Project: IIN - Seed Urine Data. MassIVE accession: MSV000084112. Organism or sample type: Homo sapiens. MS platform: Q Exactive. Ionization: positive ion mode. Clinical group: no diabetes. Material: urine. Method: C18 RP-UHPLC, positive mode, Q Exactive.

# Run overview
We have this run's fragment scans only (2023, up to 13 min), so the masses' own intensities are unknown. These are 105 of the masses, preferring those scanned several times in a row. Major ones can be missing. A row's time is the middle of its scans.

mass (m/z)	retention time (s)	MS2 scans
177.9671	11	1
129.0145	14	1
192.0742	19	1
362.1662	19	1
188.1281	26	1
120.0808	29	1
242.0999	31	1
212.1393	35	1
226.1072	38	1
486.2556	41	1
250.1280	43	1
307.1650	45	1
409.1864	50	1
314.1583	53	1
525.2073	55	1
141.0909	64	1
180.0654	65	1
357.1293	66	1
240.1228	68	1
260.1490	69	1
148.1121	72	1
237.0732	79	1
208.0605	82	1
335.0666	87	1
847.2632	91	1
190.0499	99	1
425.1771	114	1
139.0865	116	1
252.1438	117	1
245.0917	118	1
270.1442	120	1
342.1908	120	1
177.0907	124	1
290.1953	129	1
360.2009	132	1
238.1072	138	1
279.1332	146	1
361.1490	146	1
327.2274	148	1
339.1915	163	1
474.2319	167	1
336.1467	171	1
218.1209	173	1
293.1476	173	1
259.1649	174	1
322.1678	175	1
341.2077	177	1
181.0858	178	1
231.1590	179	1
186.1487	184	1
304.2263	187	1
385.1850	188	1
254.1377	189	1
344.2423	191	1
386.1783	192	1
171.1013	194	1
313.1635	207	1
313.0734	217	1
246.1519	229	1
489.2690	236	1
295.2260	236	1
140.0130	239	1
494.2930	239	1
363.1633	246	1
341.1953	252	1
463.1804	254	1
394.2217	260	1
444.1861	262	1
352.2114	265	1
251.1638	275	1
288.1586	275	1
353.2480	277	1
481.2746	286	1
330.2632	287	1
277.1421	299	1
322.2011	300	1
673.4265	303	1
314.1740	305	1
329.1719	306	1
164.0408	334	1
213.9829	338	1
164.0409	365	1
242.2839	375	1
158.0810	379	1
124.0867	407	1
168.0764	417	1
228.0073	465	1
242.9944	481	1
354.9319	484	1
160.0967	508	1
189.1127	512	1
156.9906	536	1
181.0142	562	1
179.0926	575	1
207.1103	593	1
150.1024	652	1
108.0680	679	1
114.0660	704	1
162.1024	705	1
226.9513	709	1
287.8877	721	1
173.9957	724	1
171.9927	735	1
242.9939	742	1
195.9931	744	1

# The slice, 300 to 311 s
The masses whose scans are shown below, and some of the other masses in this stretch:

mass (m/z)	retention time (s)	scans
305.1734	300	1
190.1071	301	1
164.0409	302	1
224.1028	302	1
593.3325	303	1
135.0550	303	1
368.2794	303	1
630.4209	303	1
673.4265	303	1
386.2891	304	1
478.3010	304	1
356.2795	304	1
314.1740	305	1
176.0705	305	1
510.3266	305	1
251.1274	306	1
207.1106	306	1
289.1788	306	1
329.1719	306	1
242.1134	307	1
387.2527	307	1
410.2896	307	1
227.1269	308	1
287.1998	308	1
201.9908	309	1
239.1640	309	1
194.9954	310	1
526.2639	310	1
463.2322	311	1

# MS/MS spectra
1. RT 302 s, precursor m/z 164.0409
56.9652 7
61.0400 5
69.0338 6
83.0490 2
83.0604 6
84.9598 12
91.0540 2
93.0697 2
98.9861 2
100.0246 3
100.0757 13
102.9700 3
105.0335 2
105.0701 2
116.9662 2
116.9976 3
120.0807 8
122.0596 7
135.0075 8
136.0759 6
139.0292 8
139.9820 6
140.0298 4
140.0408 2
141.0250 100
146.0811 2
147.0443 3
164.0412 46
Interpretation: Unassigned.

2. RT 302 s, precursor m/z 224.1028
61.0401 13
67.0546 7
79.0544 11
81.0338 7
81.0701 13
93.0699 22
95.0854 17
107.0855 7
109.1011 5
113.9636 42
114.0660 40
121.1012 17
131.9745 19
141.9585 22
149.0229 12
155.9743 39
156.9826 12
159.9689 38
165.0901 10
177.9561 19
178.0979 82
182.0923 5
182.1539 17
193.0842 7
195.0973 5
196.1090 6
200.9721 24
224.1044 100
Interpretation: Ion formula probably C10H14N3O3+. The call may need more than this one scan.

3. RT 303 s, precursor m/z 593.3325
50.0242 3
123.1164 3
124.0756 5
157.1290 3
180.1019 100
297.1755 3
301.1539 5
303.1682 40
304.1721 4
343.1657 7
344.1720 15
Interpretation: Tentatively Urobilinogen, CCC1=C(C)C(Cc2[nH]c(Cc3[nH]c(CC4NC(=O)C(C)=C4CC)c(C)c3CCC(=O)O)c(CCC(=O)O)c2C)NC1=O (C33H44N4O6, [M+H]+). Estimated probability 0.69.
Peak formulas, by exact mass:
m/z 124.0756 C7H10NO+
m/z 180.1019 C10H14NO2+
m/z 301.1539 C17H21N2O3+
m/z 343.1657 C19H23N2O4+
m/z 344.1720 C19H24N2O4+•
Candidates for C33H44N4O6 [M+H]+, with the chance of each:
69% Urobilinogen, CCC1=C(C)C(Cc2[nH]c(Cc3[nH]c(CC4NC(=O)C(C)=C4CC)c(C)c3CCC(=O)O)c(CCC(=O)O)c2C)NC1=O
6% CCC1=C(C)C(Cc2[nH]c(Cc3[nH]c(CC4NC(=O)C(CC)=C4C)c(C)c3CCC(=O)O)c(CCC(=O)O)c2C)NC1=O
25% not listed

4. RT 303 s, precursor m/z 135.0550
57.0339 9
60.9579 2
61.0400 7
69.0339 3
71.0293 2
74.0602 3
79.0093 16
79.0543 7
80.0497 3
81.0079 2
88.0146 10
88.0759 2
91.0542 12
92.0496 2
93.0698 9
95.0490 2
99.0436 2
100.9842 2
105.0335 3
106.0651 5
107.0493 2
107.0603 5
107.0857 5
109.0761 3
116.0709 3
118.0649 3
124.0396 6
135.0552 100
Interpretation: Ion formula probably C7H7N2O+.

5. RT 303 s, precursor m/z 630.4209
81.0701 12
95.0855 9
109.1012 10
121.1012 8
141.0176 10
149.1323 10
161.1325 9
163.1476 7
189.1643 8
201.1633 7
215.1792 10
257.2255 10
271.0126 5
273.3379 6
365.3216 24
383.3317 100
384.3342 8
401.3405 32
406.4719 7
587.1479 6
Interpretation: C33H60NO10+; most likely C33H56O10 as [M+NH4]+. No structure assigned. Much of the strong signal is not assigned to this ion.

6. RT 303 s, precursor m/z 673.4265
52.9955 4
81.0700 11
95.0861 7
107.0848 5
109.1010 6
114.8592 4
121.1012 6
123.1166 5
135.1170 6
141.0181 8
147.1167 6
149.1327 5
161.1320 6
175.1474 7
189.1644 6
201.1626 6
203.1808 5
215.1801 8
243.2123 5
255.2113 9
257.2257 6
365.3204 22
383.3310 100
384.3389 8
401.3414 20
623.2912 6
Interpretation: Fragments with one fitting formula: 161.1320 C12H17+, 147.1167 C11H15+, 135.1170 C10H15+, 123.1166 C9H15+, 121.1012 C9H13+, 109.1010 C8H13+, 107.0848 C8H11+, 95.0861 C7H11+, 81.0700 C6H9+. Candidate ion formulas, none certain: C37H62NaO9+, score 0.15.

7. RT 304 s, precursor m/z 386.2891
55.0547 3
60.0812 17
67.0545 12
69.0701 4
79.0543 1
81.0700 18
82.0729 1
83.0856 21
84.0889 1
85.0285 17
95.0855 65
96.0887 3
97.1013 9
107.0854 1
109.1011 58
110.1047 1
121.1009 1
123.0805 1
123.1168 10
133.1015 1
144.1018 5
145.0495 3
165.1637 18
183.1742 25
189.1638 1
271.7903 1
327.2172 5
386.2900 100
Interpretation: C21H40NO5+; most likely C21H39NO5 as [M+H]+. No structure assigned. Estimated probability 0.84.
Peak formulas, by exact mass:
m/z 55.0547 C4H7+
m/z 60.0812 C3H10N+
m/z 67.0545 C5H7+
m/z 69.0701 C5H9+
m/z 81.0700 C6H9+
m/z 83.0856 C6H11+
m/z 85.0285 C4H5O2+
m/z 95.0855 C7H11+
m/z 97.1013 C7H13+
m/z 109.1011 C8H13+
m/z 123.1168 C9H15+
m/z 144.1018 C7H14NO2+
m/z 145.0495 C6H9O4+
m/z 165.1637 C12H21+
m/z 183.1742 C12H23O+
m/z 327.2172 C18H31O5+ loss of C3H9N
m/z 386.2900 C21H40NO5+ precursor

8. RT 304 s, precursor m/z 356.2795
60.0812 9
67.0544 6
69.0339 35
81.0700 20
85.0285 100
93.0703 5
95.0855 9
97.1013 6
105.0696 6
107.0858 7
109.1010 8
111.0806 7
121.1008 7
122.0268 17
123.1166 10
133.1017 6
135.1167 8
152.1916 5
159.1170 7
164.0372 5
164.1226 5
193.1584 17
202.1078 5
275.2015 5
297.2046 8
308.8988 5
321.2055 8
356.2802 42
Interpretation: CAR 13:1, C20H37NO4, [M+H]+; acylcarnitine by its class-specific fragments. The chain is known only by its carbons and double bonds.
Peak formulas, by exact mass:
m/z 60.0812 C3H10N+
m/z 67.0544 C5H7+
m/z 69.0339 C4H5O+
m/z 81.0700 C6H9+
m/z 85.0285 C4H5O2+
m/z 93.0703 C7H9+
m/z 95.0855 C7H11+
m/z 97.1013 C7H13+
m/z 105.0696 C8H9+
m/z 107.0858 C8H11+
m/z 109.1010 C8H13+
m/z 111.0806 C7H11O+
m/z 121.1008 C9H13+
m/z 123.1166 C9H15+
m/z 133.1017 C10H13+
m/z 135.1167 C10H15+
m/z 159.1170 C12H15+
m/z 193.1584 C13H21O+ loss of C7H17NO3
m/z 202.1078 C9H16NO4+ loss of C11H22
m/z 275.2015 C18H27O2+
m/z 297.2046 C17H29O4+ loss of C3H9N
m/z 356.2802 C20H38NO4+ precursor

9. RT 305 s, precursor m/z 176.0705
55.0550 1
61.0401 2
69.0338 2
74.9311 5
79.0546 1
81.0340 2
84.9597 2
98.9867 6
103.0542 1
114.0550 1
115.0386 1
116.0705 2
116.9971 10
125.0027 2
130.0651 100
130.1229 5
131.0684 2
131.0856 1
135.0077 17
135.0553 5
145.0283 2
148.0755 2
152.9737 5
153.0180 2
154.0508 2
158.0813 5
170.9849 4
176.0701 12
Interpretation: Tentatively Indole-3-acetic acid, O=C(O)Cc1c[nH]c2ccccc12 (C10H9NO2, [M+H]+). Estimated probability 0.56.
Peak formulas, by exact mass:
m/z 130.0651 C9H8N+ loss of CH2O2
m/z 176.0701 C10H10NO2+ precursor
Candidates for C10H9NO2 [M+H]+, with the chance of each:
56% Indole-3-acetic acid, O=C(O)Cc1c[nH]c2ccccc12
44% not listed

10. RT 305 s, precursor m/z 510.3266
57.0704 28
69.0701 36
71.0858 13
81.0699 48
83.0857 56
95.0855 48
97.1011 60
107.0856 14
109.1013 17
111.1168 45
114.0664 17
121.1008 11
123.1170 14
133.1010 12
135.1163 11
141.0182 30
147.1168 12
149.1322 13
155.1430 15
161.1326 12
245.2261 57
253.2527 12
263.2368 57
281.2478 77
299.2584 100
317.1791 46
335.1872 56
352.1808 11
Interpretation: C24H48NO10+; most likely C24H44O10 as [M+NH4]+. No structure assigned. Estimated probability 1.00.
Peak formulas, by exact mass:
m/z 57.0704 C4H9+
m/z 69.0701 C5H9+
m/z 71.0858 C5H11+
m/z 81.0699 C6H9+
m/z 83.0857 C6H11+
m/z 95.0855 C7H11+
m/z 97.1011 C7H13+
m/z 107.0856 C8H11+
m/z 109.1013 C8H13+
m/z 111.1168 C8H15+
m/z 121.1008 C9H13+
m/z 123.1170 C9H15+
m/z 133.1010 C10H13+
m/z 135.1163 C10H15+
m/z 141.0182 C6H5O4+
m/z 147.1168 C11H15+
m/z 149.1322 C11H17+
m/z 155.1430 C10H19O+
m/z 161.1326 C12H17+
m/z 245.2261 C18H29+
m/z 253.2527 C17H33O+
m/z 263.2368 C18H31O+
m/z 281.2478 C18H33O2+
m/z 299.2584 C18H35O3+

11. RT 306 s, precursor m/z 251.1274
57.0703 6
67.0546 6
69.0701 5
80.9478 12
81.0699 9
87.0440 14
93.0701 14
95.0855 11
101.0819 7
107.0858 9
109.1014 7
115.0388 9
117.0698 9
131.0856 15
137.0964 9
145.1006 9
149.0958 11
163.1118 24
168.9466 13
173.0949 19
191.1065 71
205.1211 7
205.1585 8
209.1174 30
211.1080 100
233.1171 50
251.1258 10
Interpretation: C14H19O4+; most likely C14H18O4 as [M+H]+. No structure assigned. Estimated probability 0.84.
Peak formulas, by exact mass:
m/z 57.0703 C4H9+ loss of C10H10O4
m/z 67.0546 C5H7+ loss of C9H12O4
m/z 69.0701 C5H9+ loss of C9H10O4
m/z 81.0699 C6H9+ loss of C8H10O4
m/z 87.0440 C4H7O2+ loss of C10H12O2
m/z 93.0701 C7H9+ loss of C7H10O4
m/z 95.0855 C7H11+ loss of C7H8O4
m/z 107.0858 C8H11+ loss of C6H8O4
m/z 109.1014 C8H13+ loss of C6H6O4
m/z 115.0388 C5H7O3+ loss of C9H12O
m/z 117.0698 C9H9+ loss of C5H10O4
m/z 131.0856 C10H11+ loss of C4H8O4
m/z 137.0964 C9H13O+ loss of C5H6O3
m/z 145.1006 C11H13+ loss of C3H6O4
m/z 149.0958 C10H13O+ loss of C4H6O3
m/z 163.1118 C11H15O+ loss of C3H4O3
m/z 191.1065 C12H15O2+ loss of C2H4O2
m/z 209.1174 C12H17O3+ loss of C2H2O
m/z 233.1171 C14H17O3+ loss of H2O
m/z 251.1258 C14H19O4+ precursor

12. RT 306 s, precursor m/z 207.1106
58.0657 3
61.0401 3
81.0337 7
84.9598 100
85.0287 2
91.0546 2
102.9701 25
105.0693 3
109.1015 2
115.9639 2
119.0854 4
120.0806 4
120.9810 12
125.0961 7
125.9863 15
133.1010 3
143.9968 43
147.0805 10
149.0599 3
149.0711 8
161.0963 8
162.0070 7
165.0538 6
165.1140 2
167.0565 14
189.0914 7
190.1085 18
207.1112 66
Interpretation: Ion formula probably C9H16N2NaO2+. This ion alone may not settle the call. Much of the strong signal is not assigned to this ion.

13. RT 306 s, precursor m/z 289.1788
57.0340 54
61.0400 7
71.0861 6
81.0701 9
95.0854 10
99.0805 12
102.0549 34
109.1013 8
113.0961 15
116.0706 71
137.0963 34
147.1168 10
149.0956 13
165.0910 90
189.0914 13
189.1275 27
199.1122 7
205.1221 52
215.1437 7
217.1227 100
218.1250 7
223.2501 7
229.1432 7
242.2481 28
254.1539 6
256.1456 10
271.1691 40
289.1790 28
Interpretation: Ion formula probably C18H25O3+. Estimated probability 0.83.
Peak formulas, by exact mass:
m/z 57.0340 C3H5O+
m/z 71.0861 C5H11+
m/z 81.0701 C6H9+
m/z 95.0854 C7H11+ loss of C11H14O3
m/z 99.0805 C6H11O+ loss of C12H14O2
m/z 109.1013 C8H13+ loss of C10H12O3
m/z 113.0961 C7H13O+ loss of C11H12O2
m/z 137.0963 C9H13O+ loss of C9H12O2
m/z 147.1168 C11H15+ loss of C7H10O3
m/z 149.0956 C10H13O+ loss of C8H12O2
m/z 165.0910 C10H13O2+ loss of C8H12O
m/z 189.0914 C12H13O2+ loss of C6H12O
m/z 189.1275 C13H17O+ loss of C5H8O2
m/z 199.1122 C14H15O+ loss of C4H10O2
m/z 205.1221 C13H17O2+ loss of C5H8O
m/z 215.1437 C15H19O+ loss of C3H6O2
m/z 217.1227 C14H17O2+ loss of C4H8O
m/z 256.1456 C17H20O2+•
m/z 271.1691 C18H23O2+ loss of H2O
m/z 289.1790 C18H25O3+ precursor

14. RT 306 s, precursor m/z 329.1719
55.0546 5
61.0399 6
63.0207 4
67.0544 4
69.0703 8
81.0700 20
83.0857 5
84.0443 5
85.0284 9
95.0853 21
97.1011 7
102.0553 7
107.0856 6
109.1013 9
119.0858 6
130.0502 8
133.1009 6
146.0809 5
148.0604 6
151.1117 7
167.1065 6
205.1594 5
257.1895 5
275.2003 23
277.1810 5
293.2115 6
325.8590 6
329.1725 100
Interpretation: Ion formula probably C18H26NaO4+. This ion alone may not settle the call. Estimated probability 0.80.
Peak formulas, by exact mass:
m/z 55.0546 C4H7+
m/z 67.0544 C5H7+
m/z 69.0703 C5H9+
m/z 81.0700 C6H9+
m/z 83.0857 C6H11+
m/z 85.0284 C4H5O2+
m/z 95.0853 C7H11+
m/z 97.1011 C7H13+
m/z 107.0856 C8H11+
m/z 109.1013 C8H13+
m/z 119.0858 C9H11+
m/z 133.1009 C10H13+ loss of C8H13NaO4
m/z 151.1117 C10H15O+ loss of C8H11NaO3
m/z 167.1065 C10H15O2+ loss of C8H11NaO2
m/z 205.1594 C14H21O+ loss of C4H5NaO3
m/z 277.1810 C17H25O3+ loss of CHNaO
m/z 329.1725 C18H26NaO4+ precursor

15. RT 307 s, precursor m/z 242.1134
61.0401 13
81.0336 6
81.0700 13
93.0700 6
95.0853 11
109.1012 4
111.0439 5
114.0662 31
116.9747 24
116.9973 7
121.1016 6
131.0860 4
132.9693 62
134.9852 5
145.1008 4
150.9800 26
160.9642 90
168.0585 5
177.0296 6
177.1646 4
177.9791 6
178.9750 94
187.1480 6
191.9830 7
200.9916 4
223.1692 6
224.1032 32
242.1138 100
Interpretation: Likely inorganic or metal-containing ion. This scan alone may not settle the call. Estimated probability 0.78.

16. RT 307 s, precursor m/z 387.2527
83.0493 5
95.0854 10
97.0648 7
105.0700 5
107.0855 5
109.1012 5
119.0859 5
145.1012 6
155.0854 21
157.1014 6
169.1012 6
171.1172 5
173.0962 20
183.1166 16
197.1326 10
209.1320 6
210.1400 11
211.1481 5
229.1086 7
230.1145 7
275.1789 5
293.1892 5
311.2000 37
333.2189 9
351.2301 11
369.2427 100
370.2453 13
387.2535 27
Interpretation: Composition C24H35O4+; not identified further. Estimated probability 1.00.
Peak formulas, by exact mass:
m/z 83.0493 C5H7O+
m/z 95.0854 C7H11+
m/z 97.0648 C6H9O+
m/z 105.0700 C8H9+
m/z 107.0855 C8H11+
m/z 109.1012 C8H13+
m/z 119.0859 C9H11+
m/z 145.1012 C11H13+
m/z 155.0854 C12H11+
m/z 157.1014 C12H13+
m/z 169.1012 C13H13+
m/z 171.1172 C13H15+
m/z 173.0962 C12H13O+
m/z 183.1166 C14H15+
m/z 197.1326 C15H17+ loss of C9H18O4
m/z 209.1320 C16H17+ loss of C8H18O4
m/z 210.1400 C16H18+•
m/z 211.1481 C16H19+ loss of C8H16O4
m/z 275.1789 C21H23+
m/z 293.1892 C21H25O+
m/z 311.2000 C21H27O2+ loss of C3H8O2
m/z 351.2301 C24H31O2+ loss of 2 H2O
m/z 369.2427 C24H33O3+ loss of H2O
m/z 387.2535 C24H35O4+ precursor

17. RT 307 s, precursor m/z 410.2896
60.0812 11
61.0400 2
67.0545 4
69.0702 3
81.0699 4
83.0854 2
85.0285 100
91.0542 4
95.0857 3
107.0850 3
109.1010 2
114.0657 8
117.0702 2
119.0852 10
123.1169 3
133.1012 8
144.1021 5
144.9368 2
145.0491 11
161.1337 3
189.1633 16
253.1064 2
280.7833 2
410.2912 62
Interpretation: CAR 16:3;O, C23H39NO5, [M+H]+; acylcarnitine by its class-specific fragments.
Peak formulas, by exact mass:
m/z 60.0812 C3H10N+
m/z 67.0545 C5H7+
m/z 81.0699 C6H9+
m/z 85.0285 C4H5O2+
m/z 119.0852 C9H11+
m/z 133.1012 C10H13+
m/z 144.1021 C7H14NO2+
m/z 145.0491 C6H9O4+
m/z 189.1633 C14H21+
m/z 410.2912 C23H40NO5+ precursor

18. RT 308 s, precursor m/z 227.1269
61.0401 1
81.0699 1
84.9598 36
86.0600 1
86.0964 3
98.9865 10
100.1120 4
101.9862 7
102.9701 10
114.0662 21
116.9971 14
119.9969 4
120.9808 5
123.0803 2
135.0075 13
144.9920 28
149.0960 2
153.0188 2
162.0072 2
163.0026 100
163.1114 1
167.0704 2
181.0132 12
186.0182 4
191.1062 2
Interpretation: Ion formula probably C12H19O4+. The call may need more than this one scan. Much of the strong signal is not assigned to this ion.

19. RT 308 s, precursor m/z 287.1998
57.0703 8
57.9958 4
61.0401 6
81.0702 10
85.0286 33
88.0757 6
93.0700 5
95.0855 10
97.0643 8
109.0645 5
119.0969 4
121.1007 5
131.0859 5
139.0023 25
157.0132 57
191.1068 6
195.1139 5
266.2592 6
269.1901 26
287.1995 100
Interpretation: Ion formula probably C19H27O2+. Estimated probability 0.76.
Peak formulas, by exact mass:
m/z 57.0703 C4H9+
m/z 81.0702 C6H9+
m/z 85.0286 C4H5O2+
m/z 93.0700 C7H9+ loss of C12H18O2
m/z 95.0855 C7H11+ loss of C12H16O2
m/z 97.0643 C6H9O+ loss of C13H18O
m/z 109.0645 C7H9O+ loss of C12H18O
m/z 121.1007 C9H13+ loss of C10H14O2
m/z 131.0859 C10H11+ loss of C9H16O2
m/z 191.1068 C12H15O2+ loss of C7H12
m/z 269.1901 C19H25O+ loss of H2O
m/z 287.1995 C19H27O2+ precursor
Candidates, with the chance of each:
22% 11beta,17beta-dihydroxyandrost-4-ene-3-one, CC12CCC(=O)C=C1CCC1C2C(O)CC2(C)C(O)CCC12 as [M+H-H2O]+
6% 6-Dehydrotestosterone, CC12CCC(=O)C=C1C=CC1C2CCC2(C)C(O)CCC12 as [M+H]+
5% 4-Androstene-3,17-dione, CC12CCC3C(CCC4=CC(=O)CCC43C)C1CCC2=O as [M+H]+
67% not listed

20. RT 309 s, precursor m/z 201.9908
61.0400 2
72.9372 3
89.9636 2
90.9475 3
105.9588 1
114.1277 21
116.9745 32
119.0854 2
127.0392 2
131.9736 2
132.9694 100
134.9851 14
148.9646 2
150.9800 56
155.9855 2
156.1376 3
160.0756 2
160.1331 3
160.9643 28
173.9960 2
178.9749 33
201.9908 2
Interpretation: Likely inorganic or metal-containing ion. Estimated probability 0.80.

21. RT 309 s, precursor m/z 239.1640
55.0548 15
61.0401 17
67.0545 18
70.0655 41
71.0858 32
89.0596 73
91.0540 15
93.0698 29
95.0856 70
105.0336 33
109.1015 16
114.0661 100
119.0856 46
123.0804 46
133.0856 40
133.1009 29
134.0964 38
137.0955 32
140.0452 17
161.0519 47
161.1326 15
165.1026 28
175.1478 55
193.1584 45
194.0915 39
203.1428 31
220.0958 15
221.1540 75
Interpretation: Neutral losses: H2O to 221.1540, 2 H2O to 203.1428, CH2O2 to 193.1584, CH2O2 + H2O to 175.1478. Fragments with one fitting formula: 165.1026 C9H13N2O+, 161.1326 C12H17+, 133.1009 C10H13+, 123.0804 C8H11O+, 119.0856 C9H11+, 109.1015 C8H13+, 95.0856 C7H11+, 93.0698 C7H9+, 91.0540 C7H7+, 89.0596 C4H9O2+, 71.0858 C5H11+, 67.0545 C5H7+, 55.0548 C4H7+. Commonly read as 91.0540 (benzyl or tropylium), 89.0596 (polyethylene glycol unit), though other structures fit.

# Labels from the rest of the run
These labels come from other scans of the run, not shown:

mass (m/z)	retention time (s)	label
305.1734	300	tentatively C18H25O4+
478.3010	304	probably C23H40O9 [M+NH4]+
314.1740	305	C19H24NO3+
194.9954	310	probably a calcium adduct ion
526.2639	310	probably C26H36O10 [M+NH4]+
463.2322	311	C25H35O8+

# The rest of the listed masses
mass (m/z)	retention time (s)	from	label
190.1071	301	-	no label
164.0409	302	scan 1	no label
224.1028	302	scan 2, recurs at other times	tentatively C10H14N3O3+ (perhaps background, or a peak's tail)
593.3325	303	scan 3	tentatively Urobilinogen, C33H44N4O6 [M+H]+
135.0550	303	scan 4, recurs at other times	tentatively C7H7N2O+ (perhaps background, or a peak's tail)
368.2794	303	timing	probably [M+H-H2O]+ of the molecule that gives 386.2891 (C21H39NO5)
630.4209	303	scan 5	probably C33H56O10 [M+NH4]+ (the spectrum may be mixed)
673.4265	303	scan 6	no label
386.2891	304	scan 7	probably C21H39NO5 [M+H]+
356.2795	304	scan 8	CAR 13:1, C20H37NO4 [M+H]+
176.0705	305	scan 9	tentatively Indole-3-acetic acid, C10H9NO2 [M+H]+
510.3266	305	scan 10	probably C24H44O10 [M+NH4]+
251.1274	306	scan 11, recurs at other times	probably C14H18O4 [M+H]+ (perhaps background, or a peak's tail)
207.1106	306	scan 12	tentatively C9H16N2NaO2+ (the spectrum may be mixed)
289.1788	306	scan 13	tentatively C18H25O3+
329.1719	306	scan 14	tentatively C18H26NaO4+
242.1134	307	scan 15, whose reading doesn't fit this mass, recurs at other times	no label (perhaps background, or a peak's tail)
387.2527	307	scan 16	C24H35O4+
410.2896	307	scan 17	CAR 16:3;O, C23H39NO5 [M+H]+
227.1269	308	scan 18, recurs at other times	tentatively C12H19O4+ (the spectrum may be mixed) (perhaps background, or a peak's tail)
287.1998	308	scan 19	tentatively C19H27O2+
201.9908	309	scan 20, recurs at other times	probably an inorganic or metal-containing ion (perhaps background, or a peak's tail)
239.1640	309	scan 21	no label

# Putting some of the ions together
- At 304 s, 2 masses probably come from one molecule, C21H39NO5: 386.2891 [M+H]+ and 368.2794 [M+H-H2O]+.